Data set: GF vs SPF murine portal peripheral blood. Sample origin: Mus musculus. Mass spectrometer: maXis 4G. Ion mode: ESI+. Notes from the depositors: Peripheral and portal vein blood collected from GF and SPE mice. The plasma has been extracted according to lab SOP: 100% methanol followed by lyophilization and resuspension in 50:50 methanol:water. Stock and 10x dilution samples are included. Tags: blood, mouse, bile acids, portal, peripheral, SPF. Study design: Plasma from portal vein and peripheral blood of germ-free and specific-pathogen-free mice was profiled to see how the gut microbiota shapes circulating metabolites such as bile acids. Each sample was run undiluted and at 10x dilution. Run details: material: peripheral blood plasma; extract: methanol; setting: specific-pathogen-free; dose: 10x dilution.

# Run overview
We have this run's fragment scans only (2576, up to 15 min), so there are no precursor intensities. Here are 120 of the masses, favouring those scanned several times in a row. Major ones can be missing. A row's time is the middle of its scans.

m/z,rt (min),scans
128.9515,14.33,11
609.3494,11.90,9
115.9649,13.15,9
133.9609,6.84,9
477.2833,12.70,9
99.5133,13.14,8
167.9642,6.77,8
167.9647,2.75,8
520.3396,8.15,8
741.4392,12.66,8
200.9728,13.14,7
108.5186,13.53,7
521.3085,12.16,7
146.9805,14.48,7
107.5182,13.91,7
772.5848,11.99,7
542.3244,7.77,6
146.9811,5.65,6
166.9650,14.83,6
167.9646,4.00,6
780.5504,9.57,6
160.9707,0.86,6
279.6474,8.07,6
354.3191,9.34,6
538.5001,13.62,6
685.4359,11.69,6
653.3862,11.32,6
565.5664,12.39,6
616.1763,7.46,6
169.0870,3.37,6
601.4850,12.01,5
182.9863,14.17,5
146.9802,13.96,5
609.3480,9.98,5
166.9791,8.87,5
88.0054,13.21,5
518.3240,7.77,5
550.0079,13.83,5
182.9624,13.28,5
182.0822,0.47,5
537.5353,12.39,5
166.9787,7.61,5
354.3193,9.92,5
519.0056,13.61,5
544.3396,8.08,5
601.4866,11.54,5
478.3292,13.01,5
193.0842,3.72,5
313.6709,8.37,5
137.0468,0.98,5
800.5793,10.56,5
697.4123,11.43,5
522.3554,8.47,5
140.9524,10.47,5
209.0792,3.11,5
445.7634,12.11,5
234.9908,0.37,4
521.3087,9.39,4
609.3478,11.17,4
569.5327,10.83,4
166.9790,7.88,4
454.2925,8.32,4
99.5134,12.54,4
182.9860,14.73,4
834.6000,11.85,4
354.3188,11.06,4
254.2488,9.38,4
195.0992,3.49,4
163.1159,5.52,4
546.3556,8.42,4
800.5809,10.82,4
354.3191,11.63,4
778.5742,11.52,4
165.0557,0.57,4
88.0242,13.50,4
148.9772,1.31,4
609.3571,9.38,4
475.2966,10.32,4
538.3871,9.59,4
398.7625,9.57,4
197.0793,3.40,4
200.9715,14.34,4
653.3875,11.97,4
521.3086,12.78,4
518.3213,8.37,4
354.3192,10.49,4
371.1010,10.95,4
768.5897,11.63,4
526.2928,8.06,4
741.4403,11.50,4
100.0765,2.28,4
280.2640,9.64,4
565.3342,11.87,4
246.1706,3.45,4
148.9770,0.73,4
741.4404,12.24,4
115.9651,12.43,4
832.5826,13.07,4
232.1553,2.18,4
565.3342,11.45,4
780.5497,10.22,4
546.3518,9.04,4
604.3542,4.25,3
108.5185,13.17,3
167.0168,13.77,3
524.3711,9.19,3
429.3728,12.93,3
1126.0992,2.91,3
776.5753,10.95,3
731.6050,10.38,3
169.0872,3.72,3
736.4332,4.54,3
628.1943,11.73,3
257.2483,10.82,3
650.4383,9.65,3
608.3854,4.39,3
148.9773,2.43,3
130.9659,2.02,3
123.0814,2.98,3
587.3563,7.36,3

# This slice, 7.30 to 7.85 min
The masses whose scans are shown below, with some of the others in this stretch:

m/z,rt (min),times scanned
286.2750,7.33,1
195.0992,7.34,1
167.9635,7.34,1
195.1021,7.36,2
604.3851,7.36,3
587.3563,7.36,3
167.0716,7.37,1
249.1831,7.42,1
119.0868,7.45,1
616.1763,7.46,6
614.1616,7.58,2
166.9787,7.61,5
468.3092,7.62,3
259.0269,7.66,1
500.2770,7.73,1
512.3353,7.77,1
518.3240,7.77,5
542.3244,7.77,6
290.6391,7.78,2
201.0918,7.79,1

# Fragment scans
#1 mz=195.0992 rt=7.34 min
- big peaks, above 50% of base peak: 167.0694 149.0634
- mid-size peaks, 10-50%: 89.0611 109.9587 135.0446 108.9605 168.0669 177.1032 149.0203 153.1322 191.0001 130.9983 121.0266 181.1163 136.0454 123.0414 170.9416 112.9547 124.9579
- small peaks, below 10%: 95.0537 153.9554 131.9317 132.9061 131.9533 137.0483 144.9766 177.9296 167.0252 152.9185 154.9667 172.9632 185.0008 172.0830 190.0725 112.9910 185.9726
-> Losses from the precursor: C2H4 to 167.0694. No confident formula. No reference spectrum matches.

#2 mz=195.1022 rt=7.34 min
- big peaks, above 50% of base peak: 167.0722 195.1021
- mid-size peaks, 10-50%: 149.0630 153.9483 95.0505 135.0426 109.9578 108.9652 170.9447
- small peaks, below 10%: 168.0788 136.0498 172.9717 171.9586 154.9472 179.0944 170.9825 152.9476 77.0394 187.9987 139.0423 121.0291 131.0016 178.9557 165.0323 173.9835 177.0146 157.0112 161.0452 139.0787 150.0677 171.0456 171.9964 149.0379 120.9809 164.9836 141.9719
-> Likely formula C11H14O3 ([M+H]+, ion C11H15O3+).
Structure candidates for C11H14O3 [M+H]+, most likely first:
  Butyl paraben, CCCCOC(=O)c1ccc(O)cc1: 0.21
  Ethyl 4-ethoxybenzoate, CCOC(=O)c1ccc(OCC)cc1: 0.13
  other: 0.66
Annotated peaks:
  m/z 77.0394 C6H5+
  m/z 95.0505 C6H7O+
  m/z 121.0291 C7H5O2+ (loss of C4H10O)
  m/z 167.0722 C9H11O3+ (loss of C2H4)
  m/z 195.1021 precursor

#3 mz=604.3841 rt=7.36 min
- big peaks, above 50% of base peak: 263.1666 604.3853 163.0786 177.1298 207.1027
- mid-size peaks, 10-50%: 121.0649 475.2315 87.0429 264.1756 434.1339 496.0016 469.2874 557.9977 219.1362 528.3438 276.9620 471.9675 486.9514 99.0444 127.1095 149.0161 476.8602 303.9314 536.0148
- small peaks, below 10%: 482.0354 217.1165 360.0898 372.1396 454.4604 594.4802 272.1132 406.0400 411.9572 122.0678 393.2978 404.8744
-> [M+NH4]+ of C34H50O8; best candidate, uncertain: Cc1cc(CCC(=O)OCCOCCOCCOC(=O)CCc2cc(C)c(O)c(C(C)(C)C)c2)cc(C(C)(C)C)c1O.

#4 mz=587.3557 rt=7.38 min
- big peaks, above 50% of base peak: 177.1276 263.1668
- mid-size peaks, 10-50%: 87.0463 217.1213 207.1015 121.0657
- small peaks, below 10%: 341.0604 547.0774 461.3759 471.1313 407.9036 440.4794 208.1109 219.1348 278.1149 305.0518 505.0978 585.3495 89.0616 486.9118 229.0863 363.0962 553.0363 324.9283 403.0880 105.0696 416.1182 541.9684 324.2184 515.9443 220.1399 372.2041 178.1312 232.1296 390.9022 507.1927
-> [M+H]+ of C34H50O8; a weak lead is Cc1cc(CCC(=O)OCCOCCOCCOC(=O)CCc2cc(C)c(O)c(C(C)(C)C)c2)cc(C(C)(C)C)c1O or something close to it.
Structure candidates for C34H50O8 [M+H]+, most likely first:
  Cc1cc(CCC(=O)OCCOCCOCCOC(=O)CCc2cc(C)c(O)c(C(C)(C)C)c2)cc(C(C)(C)C)c1O: 0.42
  other: 0.58
Annotated peaks:
  m/z 105.0696 C8H9+
  m/z 121.0657 C8H9O+
  m/z 177.1276 C12H17O+
  m/z 229.0863 C14H13O3+
  m/z 263.1668 C16H23O3+

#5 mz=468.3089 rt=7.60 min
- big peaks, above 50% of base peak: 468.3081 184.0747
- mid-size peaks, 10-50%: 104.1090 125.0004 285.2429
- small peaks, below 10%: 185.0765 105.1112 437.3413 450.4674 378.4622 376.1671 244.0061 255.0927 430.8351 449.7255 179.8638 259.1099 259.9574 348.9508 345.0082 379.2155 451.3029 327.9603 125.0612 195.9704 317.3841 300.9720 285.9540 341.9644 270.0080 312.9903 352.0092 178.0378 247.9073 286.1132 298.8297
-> Level 3: LPC 14:0 | C22H46NO7P | [M+H]+.
Annotated peaks:
  m/z 125.0004 C2H6O4P+
  m/z 125.0612 C7H9O2+
  m/z 184.0747 C5H15NO4P+
  m/z 285.2429 C17H33O3+
  m/z 468.3081 precursor

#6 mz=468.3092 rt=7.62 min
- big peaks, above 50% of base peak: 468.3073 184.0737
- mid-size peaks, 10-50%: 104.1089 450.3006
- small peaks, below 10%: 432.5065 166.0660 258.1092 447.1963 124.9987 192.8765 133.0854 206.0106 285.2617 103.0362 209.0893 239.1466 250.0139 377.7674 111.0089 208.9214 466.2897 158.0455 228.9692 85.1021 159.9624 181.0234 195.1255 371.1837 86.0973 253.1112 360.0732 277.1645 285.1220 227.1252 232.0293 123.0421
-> lysophosphatidylcholine; LPC 14:0; C22H46NO7P; [M+H]+.
Annotated peaks:
  m/z 85.1021 C6H13+
  m/z 86.0973 C5H12N+
  m/z 111.0089 C5H3O3+
  m/z 158.0455 C6H8NO4+
  m/z 166.0660 C12H8N+
  m/z 184.0737 C5H15NO4P+
  m/z 450.3006 C22H45NO6P+ (loss of H2O)
  m/z 468.3073 precursor

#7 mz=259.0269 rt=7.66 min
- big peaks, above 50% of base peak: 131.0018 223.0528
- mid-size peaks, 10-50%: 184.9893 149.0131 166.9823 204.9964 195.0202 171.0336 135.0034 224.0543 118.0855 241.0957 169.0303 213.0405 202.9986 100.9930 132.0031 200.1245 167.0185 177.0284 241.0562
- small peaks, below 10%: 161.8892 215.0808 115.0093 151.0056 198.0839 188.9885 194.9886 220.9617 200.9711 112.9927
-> Losses from the precursor: HCl to 223.0528, 3 H2O to 204.9964. No confident formula. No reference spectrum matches.

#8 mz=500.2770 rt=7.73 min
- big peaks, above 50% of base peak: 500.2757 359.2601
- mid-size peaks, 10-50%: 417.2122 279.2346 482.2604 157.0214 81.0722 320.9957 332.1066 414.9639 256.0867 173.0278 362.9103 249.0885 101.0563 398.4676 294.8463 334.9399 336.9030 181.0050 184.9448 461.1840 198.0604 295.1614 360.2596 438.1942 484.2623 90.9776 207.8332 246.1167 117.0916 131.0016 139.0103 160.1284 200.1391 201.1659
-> lysophosphatidylethanolamine; LPE 20:5; C25H42NO7P; [M+H]+.
Annotated peaks:
  m/z 117.0916 C6H13O2+
  m/z 201.1659 C15H21+
  m/z 256.0867 C12H17O4P+•
  m/z 279.2346 C18H31O2+
  m/z 359.2601 C23H35O3+
  m/z 484.2623 C25H41O7P+•
  m/z 500.2757 precursor

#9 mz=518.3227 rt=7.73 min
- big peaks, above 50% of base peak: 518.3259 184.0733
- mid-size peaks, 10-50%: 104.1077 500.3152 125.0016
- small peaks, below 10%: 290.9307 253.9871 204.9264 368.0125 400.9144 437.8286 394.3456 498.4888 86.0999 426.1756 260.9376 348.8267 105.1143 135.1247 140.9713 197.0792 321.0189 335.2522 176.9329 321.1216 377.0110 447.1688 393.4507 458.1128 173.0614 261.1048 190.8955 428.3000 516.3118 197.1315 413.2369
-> Lipid: LPC 18:3 (C26H48NO7P, [M+H]+).
Annotated peaks:
  m/z 104.1077 C5H14NO+
  m/z 125.0016 C2H6O4P+
  m/z 173.0614 C11H9O2+
  m/z 197.1315 C8H22O3P+
  m/z 500.3152 C26H47NO6P+ (loss of H2O)
  m/z 518.3259 precursor

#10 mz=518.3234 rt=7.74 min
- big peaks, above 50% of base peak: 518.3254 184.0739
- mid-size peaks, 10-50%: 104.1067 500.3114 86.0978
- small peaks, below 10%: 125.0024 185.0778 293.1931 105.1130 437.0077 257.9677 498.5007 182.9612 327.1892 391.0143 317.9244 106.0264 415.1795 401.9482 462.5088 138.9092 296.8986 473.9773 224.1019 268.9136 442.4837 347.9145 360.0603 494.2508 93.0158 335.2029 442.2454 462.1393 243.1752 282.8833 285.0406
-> Fragments are those of a lysophosphatidylcholine. Mass fits LPC 18:3, C26H48NO7P, as [M+H]+.
Annotated peaks:
  m/z 86.0978 C5H12N+
  m/z 184.0739 C5H15NO4P+
  m/z 243.1752 C17H23O+
  m/z 518.3254 precursor

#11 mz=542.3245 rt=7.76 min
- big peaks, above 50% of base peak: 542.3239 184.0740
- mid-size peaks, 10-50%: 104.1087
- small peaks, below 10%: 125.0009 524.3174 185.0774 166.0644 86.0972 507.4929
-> lysophosphatidylcholine; LPC 20:5; C28H48NO7P; [M+H]+.
Annotated peaks:
  m/z 86.0972 C5H12N+
  m/z 104.1087 C5H14NO+
  m/z 125.0009 C2H6O4P+
  m/z 166.0644 C5H13NO3P+
  m/z 184.0740 C5H15NO4P+
  m/z 524.3174 C28H47NO6P+ (loss of H2O)
  m/z 542.3239 precursor

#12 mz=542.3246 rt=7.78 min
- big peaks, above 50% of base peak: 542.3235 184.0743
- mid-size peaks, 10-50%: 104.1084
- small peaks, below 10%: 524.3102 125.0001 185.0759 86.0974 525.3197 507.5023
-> Level 3: LPC 20:5 | C28H48NO7P | [M+H]+.
Annotated peaks:
  m/z 86.0974 C5H12N+
  m/z 104.1084 C5H14NO+
  m/z 125.0001 C2H6O4P+
  m/z 184.0743 C5H15NO4P+
  m/z 542.3235 precursor

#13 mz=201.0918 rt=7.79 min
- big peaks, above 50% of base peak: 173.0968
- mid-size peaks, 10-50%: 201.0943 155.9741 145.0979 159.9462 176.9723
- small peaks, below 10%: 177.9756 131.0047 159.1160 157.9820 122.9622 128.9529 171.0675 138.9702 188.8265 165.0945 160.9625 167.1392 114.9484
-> Composition C13H13O2+; not identified further. A better scan would help confirm this.
Structure candidates, most likely first:
  2-(1-oxo-3,4-dihydro-2H-naphthalen-2-yl)propanoic acid, CC(C(=O)O)C1CCc2ccccc2C1=O as [M+H-H2O]+: 0.06
  6,7,8,9-tetrahydrodibenzofuran-2-carbaldehyde, O=Cc1ccc2oc3c(c2c1)CCCC3 as [M+H]+: 0.04
  other: 0.90
Annotated peaks:
  m/z 173.0968 C12H13O+ (loss of CO)
  m/z 201.0943 precursor

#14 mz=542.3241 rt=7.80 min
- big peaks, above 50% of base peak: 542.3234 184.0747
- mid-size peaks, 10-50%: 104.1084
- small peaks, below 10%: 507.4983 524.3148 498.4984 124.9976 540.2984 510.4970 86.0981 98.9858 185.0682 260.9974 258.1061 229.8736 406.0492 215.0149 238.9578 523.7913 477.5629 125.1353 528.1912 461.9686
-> Fragments are those of a lysophosphatidylcholine. Mass fits LPC 20:5, C28H48NO7P, as [M+H]+. The chain is known only by its carbons and double bonds.
Annotated peaks:
  m/z 98.9858 H4O4P+
  m/z 104.1084 C5H14NO+
  m/z 184.0747 C5H15NO4P+
  m/z 524.3148 C28H47NO6P+ (loss of H2O)
  m/z 542.3234 precursor

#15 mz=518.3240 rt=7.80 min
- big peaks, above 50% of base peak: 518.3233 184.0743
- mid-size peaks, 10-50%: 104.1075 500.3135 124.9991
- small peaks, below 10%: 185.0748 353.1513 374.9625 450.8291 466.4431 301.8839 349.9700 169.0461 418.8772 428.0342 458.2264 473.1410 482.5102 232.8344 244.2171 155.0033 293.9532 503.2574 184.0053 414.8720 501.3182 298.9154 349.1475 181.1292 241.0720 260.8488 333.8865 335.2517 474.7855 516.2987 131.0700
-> [M+H]+ of LPC 18:3, C26H48NO7P (rule-based lipid annotation). Double-bond position and branching are not determined.
Annotated peaks:
  m/z 104.1075 C5H14NO+
  m/z 184.0743 C5H15NO4P+
  m/z 518.3233 precursor

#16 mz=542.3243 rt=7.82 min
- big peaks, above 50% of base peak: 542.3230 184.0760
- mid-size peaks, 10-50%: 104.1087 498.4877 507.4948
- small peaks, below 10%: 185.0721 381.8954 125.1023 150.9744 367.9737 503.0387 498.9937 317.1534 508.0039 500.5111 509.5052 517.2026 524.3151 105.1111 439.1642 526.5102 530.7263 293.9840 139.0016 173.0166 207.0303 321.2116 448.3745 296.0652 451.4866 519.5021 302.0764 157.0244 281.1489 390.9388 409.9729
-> Level 3: LPC 20:5 | C28H48NO7P | [M+H]+.
Annotated peaks:
  m/z 104.1087 C5H14NO+
  m/z 184.0760 C12H10NO+
  m/z 317.1534 C15H26O5P+
  m/z 524.3151 C28H47NO6P+ (loss of H2O)
  m/z 542.3230 precursor

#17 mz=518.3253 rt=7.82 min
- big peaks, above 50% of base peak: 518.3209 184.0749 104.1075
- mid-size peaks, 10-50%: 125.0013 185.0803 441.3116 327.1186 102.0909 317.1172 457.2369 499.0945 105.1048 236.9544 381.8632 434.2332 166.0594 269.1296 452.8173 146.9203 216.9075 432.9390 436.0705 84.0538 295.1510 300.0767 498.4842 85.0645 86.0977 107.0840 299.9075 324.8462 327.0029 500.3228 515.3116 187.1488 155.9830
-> LPC 18:3, C26H48NO7P, [M+H]+; lysophosphatidylcholine by its class-specific fragments.
Annotated peaks:
  m/z 85.0645 C5H9O+
  m/z 86.0977 C5H12N+
  m/z 104.1075 C5H14NO+
  m/z 125.0013 C2H6O4P+
  m/z 184.0749 C5H15NO4P+
  m/z 187.1488 C14H19+
  m/z 317.1172 C14H22O6P+
  m/z 434.2332 C20H37NO7P+ (loss of C6H12)

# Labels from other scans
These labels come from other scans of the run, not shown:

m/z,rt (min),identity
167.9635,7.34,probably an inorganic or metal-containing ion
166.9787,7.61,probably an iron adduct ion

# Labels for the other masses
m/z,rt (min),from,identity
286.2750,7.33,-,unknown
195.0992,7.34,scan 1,unknown
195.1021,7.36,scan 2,probably C11H14O3 [M+H]+
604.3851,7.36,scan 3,"tentatively Cc1cc(CCC(=O)OCCOCCOCCOC(=O)CCc2cc(C)c(O)c(C(C)(C)C)c2)cc(C(C)(C)C)c1O, C34H50O8 [M+NH4]+, usually a lab contaminant"
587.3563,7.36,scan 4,"tentatively Cc1cc(CCC(=O)OCCOCCOCCOC(=O)CCc2cc(C)c(O)c(C(C)(C)C)c2)cc(C(C)(C)C)c1O or an isomer, C34H50O8 [M+H]+, usually a lab contaminant"
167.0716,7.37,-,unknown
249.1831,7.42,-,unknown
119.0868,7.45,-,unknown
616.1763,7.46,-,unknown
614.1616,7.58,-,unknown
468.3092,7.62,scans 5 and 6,"LPC 14:0, C22H46NO7P [M+H]+"
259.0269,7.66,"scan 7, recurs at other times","unknown (perhaps background, or a peak's tail)"
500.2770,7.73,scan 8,"LPE 20:5, C25H42NO7P [M+H]+"
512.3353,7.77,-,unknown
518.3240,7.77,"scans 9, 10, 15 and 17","LPC 18:3, C26H48NO7P [M+H]+"
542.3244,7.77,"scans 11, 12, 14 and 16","LPC 20:5, C28H48NO7P [M+H]+"
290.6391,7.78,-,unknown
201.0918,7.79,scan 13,probably C13H13O2+